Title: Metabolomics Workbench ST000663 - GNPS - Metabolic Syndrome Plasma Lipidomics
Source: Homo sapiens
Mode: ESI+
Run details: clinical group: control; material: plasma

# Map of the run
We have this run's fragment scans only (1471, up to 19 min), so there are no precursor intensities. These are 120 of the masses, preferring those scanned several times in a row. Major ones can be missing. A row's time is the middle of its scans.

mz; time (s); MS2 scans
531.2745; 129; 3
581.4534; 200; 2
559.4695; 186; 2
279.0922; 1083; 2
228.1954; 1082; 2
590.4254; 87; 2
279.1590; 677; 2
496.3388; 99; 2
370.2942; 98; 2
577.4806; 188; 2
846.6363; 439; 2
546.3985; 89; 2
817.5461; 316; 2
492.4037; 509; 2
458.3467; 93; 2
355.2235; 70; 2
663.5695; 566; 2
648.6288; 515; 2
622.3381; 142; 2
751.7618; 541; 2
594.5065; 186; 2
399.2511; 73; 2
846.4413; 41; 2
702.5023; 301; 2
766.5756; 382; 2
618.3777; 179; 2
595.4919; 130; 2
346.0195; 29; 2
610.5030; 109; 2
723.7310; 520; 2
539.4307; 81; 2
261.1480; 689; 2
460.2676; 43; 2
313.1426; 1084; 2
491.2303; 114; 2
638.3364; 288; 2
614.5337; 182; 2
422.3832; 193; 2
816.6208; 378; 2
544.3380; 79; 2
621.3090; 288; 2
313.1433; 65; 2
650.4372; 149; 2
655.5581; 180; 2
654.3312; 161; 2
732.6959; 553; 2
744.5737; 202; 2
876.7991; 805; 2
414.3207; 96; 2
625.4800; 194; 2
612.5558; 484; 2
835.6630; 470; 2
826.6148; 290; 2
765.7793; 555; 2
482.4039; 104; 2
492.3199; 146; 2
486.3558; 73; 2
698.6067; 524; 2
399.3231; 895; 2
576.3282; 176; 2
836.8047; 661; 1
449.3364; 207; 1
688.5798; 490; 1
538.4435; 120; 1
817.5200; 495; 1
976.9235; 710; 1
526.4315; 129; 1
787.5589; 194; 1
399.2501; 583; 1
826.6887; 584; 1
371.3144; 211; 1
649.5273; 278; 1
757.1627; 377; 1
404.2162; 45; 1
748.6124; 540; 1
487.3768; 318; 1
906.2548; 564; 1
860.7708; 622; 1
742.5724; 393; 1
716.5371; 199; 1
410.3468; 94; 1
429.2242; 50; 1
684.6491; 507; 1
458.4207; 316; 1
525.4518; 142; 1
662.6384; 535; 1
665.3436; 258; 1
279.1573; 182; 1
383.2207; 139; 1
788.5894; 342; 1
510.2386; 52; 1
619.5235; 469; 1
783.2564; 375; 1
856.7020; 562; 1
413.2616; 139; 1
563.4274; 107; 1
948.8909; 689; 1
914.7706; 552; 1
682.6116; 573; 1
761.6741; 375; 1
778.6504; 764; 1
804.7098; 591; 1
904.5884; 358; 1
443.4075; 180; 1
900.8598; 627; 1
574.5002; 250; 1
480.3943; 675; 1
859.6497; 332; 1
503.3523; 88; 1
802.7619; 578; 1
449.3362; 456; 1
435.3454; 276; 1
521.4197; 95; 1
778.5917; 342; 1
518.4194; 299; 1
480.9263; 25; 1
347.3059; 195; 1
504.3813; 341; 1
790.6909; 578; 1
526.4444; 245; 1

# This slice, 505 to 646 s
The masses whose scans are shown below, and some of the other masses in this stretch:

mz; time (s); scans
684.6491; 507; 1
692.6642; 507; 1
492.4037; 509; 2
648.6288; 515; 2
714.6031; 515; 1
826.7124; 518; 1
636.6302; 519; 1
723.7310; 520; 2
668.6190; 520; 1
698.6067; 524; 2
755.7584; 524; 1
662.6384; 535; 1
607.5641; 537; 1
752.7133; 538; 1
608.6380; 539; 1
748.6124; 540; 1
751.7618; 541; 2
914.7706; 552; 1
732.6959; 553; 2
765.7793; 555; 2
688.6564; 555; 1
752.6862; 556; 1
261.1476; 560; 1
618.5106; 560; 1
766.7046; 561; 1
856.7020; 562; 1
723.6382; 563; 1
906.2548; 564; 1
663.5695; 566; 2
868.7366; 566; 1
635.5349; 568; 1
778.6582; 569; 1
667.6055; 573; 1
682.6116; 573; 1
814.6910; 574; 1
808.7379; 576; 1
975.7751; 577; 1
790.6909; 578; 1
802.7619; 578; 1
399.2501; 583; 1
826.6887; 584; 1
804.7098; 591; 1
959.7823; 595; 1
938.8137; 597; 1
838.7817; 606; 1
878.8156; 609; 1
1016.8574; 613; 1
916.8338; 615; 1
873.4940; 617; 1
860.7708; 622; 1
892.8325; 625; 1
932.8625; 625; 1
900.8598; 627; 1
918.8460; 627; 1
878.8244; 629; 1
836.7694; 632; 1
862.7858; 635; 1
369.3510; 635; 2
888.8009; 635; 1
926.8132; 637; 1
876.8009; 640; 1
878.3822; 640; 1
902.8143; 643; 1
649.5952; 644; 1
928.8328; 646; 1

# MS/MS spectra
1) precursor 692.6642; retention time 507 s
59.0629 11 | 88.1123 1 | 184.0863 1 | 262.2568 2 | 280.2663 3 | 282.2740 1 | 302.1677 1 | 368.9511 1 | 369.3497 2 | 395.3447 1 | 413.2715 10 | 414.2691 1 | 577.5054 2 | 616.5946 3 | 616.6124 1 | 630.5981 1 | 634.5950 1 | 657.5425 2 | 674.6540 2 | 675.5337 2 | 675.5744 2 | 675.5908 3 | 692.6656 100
Precursor loses H2O to 674.6540. Low-mass fragments fit 88.1123 C5H14N+.

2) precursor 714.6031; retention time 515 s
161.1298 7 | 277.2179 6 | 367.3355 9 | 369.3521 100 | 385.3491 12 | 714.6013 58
Tentative composition C45H80NO5+. Another ion of the same compound would help confirm this.
Assigned peaks: 367.3355 C27H43+ | 369.3521 C27H45+ | 714.6013 precursor

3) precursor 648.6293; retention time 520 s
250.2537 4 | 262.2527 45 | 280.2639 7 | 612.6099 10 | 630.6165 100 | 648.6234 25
Composition C42H82NO3+; not identified further.
Assigned peaks: 250.2537 C17H32N+ | 262.2527 C18H32N+ | 280.2639 C18H34NO+ | 612.6099 C42H78NO+ loss of 2 H2O | 630.6165 C42H80NO2+ loss of H2O | 648.6234 precursor

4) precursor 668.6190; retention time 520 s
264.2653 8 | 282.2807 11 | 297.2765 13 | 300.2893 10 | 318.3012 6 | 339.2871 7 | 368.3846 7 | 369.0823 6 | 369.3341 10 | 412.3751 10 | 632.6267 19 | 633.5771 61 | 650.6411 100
Composition C41H82NO5+; not identified further. This scan alone may not settle the call.

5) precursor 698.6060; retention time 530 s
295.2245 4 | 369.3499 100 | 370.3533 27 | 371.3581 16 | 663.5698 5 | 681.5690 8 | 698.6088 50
C45H80NO4+; most likely C45H76O4 as [M+NH4]+. No structure assigned. This scan alone may not settle the call.
Assigned peaks: 369.3499 C27H45+ | 663.5698 C45H75O3+ loss of H2O + NH3 | 698.6088 precursor

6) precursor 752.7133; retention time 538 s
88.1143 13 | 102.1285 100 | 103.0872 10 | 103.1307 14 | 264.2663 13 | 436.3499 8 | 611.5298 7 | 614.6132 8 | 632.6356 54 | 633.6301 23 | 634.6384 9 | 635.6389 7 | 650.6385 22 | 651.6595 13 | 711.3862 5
Low-mass fragments fit 103.0872 C4H11N2O+, 102.1285 C6H16N+.

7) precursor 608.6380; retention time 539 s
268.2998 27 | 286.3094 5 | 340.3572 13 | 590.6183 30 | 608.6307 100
C40H82NO2+; most likely C40H81NO2 as [M+H]+. No structure assigned.
Assigned peaks: 268.2998 C18H38N+ | 286.3094 C18H40NO+ | 340.3572 C22H46NO+ | 608.6307 precursor

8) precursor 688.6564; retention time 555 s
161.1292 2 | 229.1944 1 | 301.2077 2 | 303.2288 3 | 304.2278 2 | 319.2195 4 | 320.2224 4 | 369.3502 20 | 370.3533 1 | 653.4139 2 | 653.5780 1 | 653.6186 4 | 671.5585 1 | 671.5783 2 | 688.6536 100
Likely the lipid Cer 43:0;O2 (C43H87NO3, [M+Na]+). Another ion of the same compound would help confirm this.
Assigned peaks: 229.1944 C17H25+ | 688.6536 precursor

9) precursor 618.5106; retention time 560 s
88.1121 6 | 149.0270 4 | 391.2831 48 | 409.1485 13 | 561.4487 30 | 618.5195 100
Candidate ion formulas, none certain: C38H68NO5+ 0.14. Low-mass fragments fit 88.1121 C5H14N+.

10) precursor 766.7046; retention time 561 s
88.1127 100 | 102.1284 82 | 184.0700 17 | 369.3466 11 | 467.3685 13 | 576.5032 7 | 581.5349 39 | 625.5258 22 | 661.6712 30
Low-mass fragments fit 102.1284 C6H16N+, 88.1127 C5H14N+.

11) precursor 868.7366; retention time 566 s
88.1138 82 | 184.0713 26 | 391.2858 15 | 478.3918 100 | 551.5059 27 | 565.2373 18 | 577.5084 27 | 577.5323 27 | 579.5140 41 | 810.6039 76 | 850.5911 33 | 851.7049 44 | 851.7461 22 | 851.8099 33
Tentative composition C55H98NO6+.

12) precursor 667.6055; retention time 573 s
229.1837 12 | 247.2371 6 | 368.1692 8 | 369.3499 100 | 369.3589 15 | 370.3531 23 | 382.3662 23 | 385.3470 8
A weak lead: CE 18:1;O, C45H78O3, [M+H]+. This scan alone may not settle the call.
Assigned peaks: 369.3499 C27H45+ | 385.3470 C27H45O+

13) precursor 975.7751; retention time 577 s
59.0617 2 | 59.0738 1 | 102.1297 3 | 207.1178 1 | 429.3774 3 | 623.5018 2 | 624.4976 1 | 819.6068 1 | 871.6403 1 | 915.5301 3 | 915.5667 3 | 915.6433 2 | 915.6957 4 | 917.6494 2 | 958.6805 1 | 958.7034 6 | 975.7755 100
Tentative composition C61H103N2O7+. Another ion of the same compound would help confirm this.

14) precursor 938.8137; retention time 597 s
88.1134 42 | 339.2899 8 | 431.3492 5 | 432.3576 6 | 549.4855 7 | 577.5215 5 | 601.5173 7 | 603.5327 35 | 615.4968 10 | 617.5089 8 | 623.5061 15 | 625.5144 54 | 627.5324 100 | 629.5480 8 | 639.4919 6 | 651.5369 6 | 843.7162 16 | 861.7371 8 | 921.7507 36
Composition C60H108NO6+; not identified further. Likely class: Glycerolipids.
Assigned peaks: 339.2899 C21H39O3+ | 431.3492 C28H47O3+ | 549.4855 C35H65O4+ | 601.5173 C39H69O4+ | 603.5327 C39H71O4+ | 615.4968 C39H67O5+ | 623.5061 C41H67O4+ | 627.5324 C41H71O4+ | 629.5480 C41H73O4+ | 651.5369 C43H71O4+ | 861.7371 C57H97O5+

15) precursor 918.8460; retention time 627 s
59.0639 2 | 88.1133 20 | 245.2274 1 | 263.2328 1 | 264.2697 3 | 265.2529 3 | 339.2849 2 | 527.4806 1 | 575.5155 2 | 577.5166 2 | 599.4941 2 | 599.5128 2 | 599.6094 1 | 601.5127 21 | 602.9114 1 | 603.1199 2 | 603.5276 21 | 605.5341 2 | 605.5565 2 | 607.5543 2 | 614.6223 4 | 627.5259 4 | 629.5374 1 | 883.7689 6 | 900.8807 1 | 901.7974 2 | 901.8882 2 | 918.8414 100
Composition C58H112NO6+; not identified further.

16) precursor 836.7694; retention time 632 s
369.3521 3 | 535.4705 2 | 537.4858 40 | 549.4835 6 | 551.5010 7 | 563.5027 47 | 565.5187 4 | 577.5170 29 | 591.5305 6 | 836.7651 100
Lipid: TG 49:1 (C52H98O6, [M+NH4]+).
Assigned peaks: 369.3521 C27H45+ | 535.4705 C34H63O4+ | 537.4858 C34H65O4+ | 551.5010 C35H67O4+ | 563.5027 C36H67O4+ | 565.5187 C36H69O4+ | 577.5170 C37H69O4+ | 836.7651 precursor

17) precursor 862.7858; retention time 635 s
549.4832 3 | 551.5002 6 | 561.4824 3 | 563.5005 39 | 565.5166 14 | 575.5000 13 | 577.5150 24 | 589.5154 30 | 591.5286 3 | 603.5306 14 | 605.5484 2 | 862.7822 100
Level 3: TG 51:2 | C54H100O6 | [M+NH4]+.
Assigned peaks: 551.5002 C35H67O4+ | 563.5005 C36H67O4+ | 565.5166 C36H69O4+ | 575.5000 C37H67O4+ | 589.5154 C38H69O4+ | 605.5484 C39H73O4+ | 862.7822 precursor

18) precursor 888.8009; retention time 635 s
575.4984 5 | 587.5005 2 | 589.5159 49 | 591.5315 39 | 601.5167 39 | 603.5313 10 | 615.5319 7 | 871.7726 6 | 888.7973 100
Level 3: TG 53:3 | C56H102O6 | [M+NH4]+. Sum composition; the individual chains are not resolved.
Assigned peaks: 587.5005 C38H67O4+ | 589.5159 C38H69O4+ | 591.5315 C38H71O4+ | 601.5167 C39H69O4+ | 603.5313 C39H71O4+ | 615.5319 C40H71O4+ | 871.7726 C56H103O6+ loss of NH3 | 888.7973 precursor

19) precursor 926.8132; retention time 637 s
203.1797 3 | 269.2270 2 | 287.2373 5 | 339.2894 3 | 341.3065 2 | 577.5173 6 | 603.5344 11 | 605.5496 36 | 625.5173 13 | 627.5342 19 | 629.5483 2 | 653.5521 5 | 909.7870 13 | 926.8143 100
triacylglycerol; TG 56:5; C59H104O6; [M+NH4]+.
Assigned peaks: 203.1797 C15H23+ | 269.2270 C20H29+ | 287.2373 C20H31O+ | 339.2894 C21H39O3+ | 341.3065 C21H41O3+ | 577.5173 C37H69O4+ | 603.5344 C39H71O4+ | 605.5496 C39H73O4+ | 625.5173 C41H69O4+ | 627.5342 C41H71O4+ | 629.5483 C41H73O4+ | 653.5521 C43H73O4+ | 909.7870 C59H105O6+ loss of NH3 | 926.8143 precursor

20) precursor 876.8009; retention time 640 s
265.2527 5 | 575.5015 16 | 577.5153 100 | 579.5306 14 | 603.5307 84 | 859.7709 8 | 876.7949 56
[M+NH4]+ of TG 52:2, C55H102O6 (rule-based lipid annotation).
Assigned peaks: 265.2527 C18H33O+ | 575.5015 C37H67O4+ | 577.5153 C37H69O4+ | 603.5307 C39H71O4+ | 859.7709 C55H103O6+ loss of NH3 | 876.7949 precursor

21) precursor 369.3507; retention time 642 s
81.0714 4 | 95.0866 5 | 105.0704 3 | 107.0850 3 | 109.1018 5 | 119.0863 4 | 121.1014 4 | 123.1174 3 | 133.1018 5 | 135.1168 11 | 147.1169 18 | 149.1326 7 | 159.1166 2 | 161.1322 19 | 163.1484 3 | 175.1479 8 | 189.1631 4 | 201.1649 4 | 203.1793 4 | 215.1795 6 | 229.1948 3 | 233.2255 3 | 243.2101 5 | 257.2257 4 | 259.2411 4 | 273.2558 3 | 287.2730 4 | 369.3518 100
Composition C27H45+; not identified further. Likely class: Steroids and steroid derivatives.
Assigned peaks: 105.0704 C8H9+ | 107.0850 C8H11+ | 109.1018 C8H13+ | 119.0863 C9H11+ | 121.1014 C9H13+ | 123.1174 C9H15+ | 133.1018 C10H13+ | 135.1168 C10H15+ | 147.1169 C11H15+ | 149.1326 C11H17+ | 159.1166 C12H15+ | 161.1322 C12H17+ | 163.1484 C12H19+ | 175.1479 C13H19+ | 189.1631 C14H21+ | 203.1793 C15H23+ | 215.1795 C16H23+ | 229.1948 C17H25+ | 233.2255 C17H29+ | 243.2101 C18H27+ | 257.2257 C19H29+ | 259.2411 C19H31+ | 287.2730 C21H35+ loss of C6H10 | 369.3518 precursor

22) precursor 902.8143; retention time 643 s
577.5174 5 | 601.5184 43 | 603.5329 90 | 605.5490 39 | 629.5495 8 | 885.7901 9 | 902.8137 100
Level 3: TG 54:3 | C57H104O6 | [M+NH4]+. Only the total of carbons and double bonds is known.
Assigned peaks: 577.5174 C37H69O4+ | 601.5184 C39H69O4+ | 603.5329 C39H71O4+ | 605.5490 C39H73O4+ | 629.5495 C41H73O4+ | 885.7901 C57H105O6+ loss of NH3 | 902.8137 precursor

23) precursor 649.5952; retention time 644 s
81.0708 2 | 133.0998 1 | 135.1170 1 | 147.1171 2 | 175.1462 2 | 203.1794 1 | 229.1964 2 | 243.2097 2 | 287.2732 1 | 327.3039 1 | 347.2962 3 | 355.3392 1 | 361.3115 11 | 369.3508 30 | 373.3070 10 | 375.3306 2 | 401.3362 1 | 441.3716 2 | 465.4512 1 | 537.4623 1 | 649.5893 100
A weak lead: CE 18:2, C45H76O2, [M+H]+.
Assigned peaks: 135.1170 C10H15+ | 147.1171 C11H15+ | 203.1794 C15H23+ | 243.2097 C18H27+ | 287.2732 C21H35+ | 327.3039 C24H39+ | 347.2962 C23H39O2+ | 361.3115 C24H41O2+ | 369.3508 C27H45+ | 441.3716 C30H49O2+ | 649.5893 precursor

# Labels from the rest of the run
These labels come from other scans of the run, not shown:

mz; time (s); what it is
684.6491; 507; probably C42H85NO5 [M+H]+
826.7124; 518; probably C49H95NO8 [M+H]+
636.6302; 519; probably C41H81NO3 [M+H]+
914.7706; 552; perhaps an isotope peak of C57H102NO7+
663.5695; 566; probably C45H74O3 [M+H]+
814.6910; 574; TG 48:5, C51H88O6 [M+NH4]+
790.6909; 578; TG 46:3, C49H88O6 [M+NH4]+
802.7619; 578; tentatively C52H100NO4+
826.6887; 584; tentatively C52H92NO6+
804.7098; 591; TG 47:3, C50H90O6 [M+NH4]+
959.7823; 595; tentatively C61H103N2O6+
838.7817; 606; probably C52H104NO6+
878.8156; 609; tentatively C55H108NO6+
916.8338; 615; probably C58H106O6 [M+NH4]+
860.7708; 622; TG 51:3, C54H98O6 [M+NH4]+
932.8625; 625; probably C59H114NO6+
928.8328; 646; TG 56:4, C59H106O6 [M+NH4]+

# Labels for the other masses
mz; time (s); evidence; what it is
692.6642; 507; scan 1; not assigned
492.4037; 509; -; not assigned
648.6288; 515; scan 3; C42H82NO3+
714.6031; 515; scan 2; tentatively C45H80NO5+
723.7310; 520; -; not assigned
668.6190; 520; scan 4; probably C41H82NO5+
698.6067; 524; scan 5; probably C45H76O4 [M+NH4]+
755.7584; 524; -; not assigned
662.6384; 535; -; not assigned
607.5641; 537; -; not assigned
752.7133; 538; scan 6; not assigned
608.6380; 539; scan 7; probably C40H81NO2 [M+H]+
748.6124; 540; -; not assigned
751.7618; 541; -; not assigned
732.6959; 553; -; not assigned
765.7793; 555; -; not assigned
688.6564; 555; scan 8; likely Cer 43:0;O2, C43H87NO3 [M+Na]+
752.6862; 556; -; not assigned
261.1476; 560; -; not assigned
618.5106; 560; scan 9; not assigned
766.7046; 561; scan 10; not assigned
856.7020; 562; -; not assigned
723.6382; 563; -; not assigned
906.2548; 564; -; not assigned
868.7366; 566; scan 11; tentatively C55H98NO6+
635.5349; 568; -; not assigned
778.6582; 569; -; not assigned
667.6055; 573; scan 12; tentatively CE 18:1;O, C45H78O3 [M+H]+
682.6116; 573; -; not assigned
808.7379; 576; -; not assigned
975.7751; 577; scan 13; tentatively C61H103N2O7+
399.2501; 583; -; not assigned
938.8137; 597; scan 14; C60H108NO6+
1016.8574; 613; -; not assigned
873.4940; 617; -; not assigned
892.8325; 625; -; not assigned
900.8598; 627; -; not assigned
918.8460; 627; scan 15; probably C58H112NO6+
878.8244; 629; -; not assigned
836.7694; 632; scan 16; TG 49:1, C52H98O6 [M+NH4]+
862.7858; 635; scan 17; TG 51:2, C54H100O6 [M+NH4]+
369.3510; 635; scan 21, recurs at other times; C27H45+ (perhaps background, or a peak's tail)
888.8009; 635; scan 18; TG 53:3, C56H102O6 [M+NH4]+
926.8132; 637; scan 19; TG 56:5, C59H104O6 [M+NH4]+
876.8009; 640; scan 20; TG 52:2, C55H102O6 [M+NH4]+
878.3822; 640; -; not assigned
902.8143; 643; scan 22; TG 54:3, C57H104O6 [M+NH4]+
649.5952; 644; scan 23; tentatively CE 18:2, C45H76O2 [M+H]+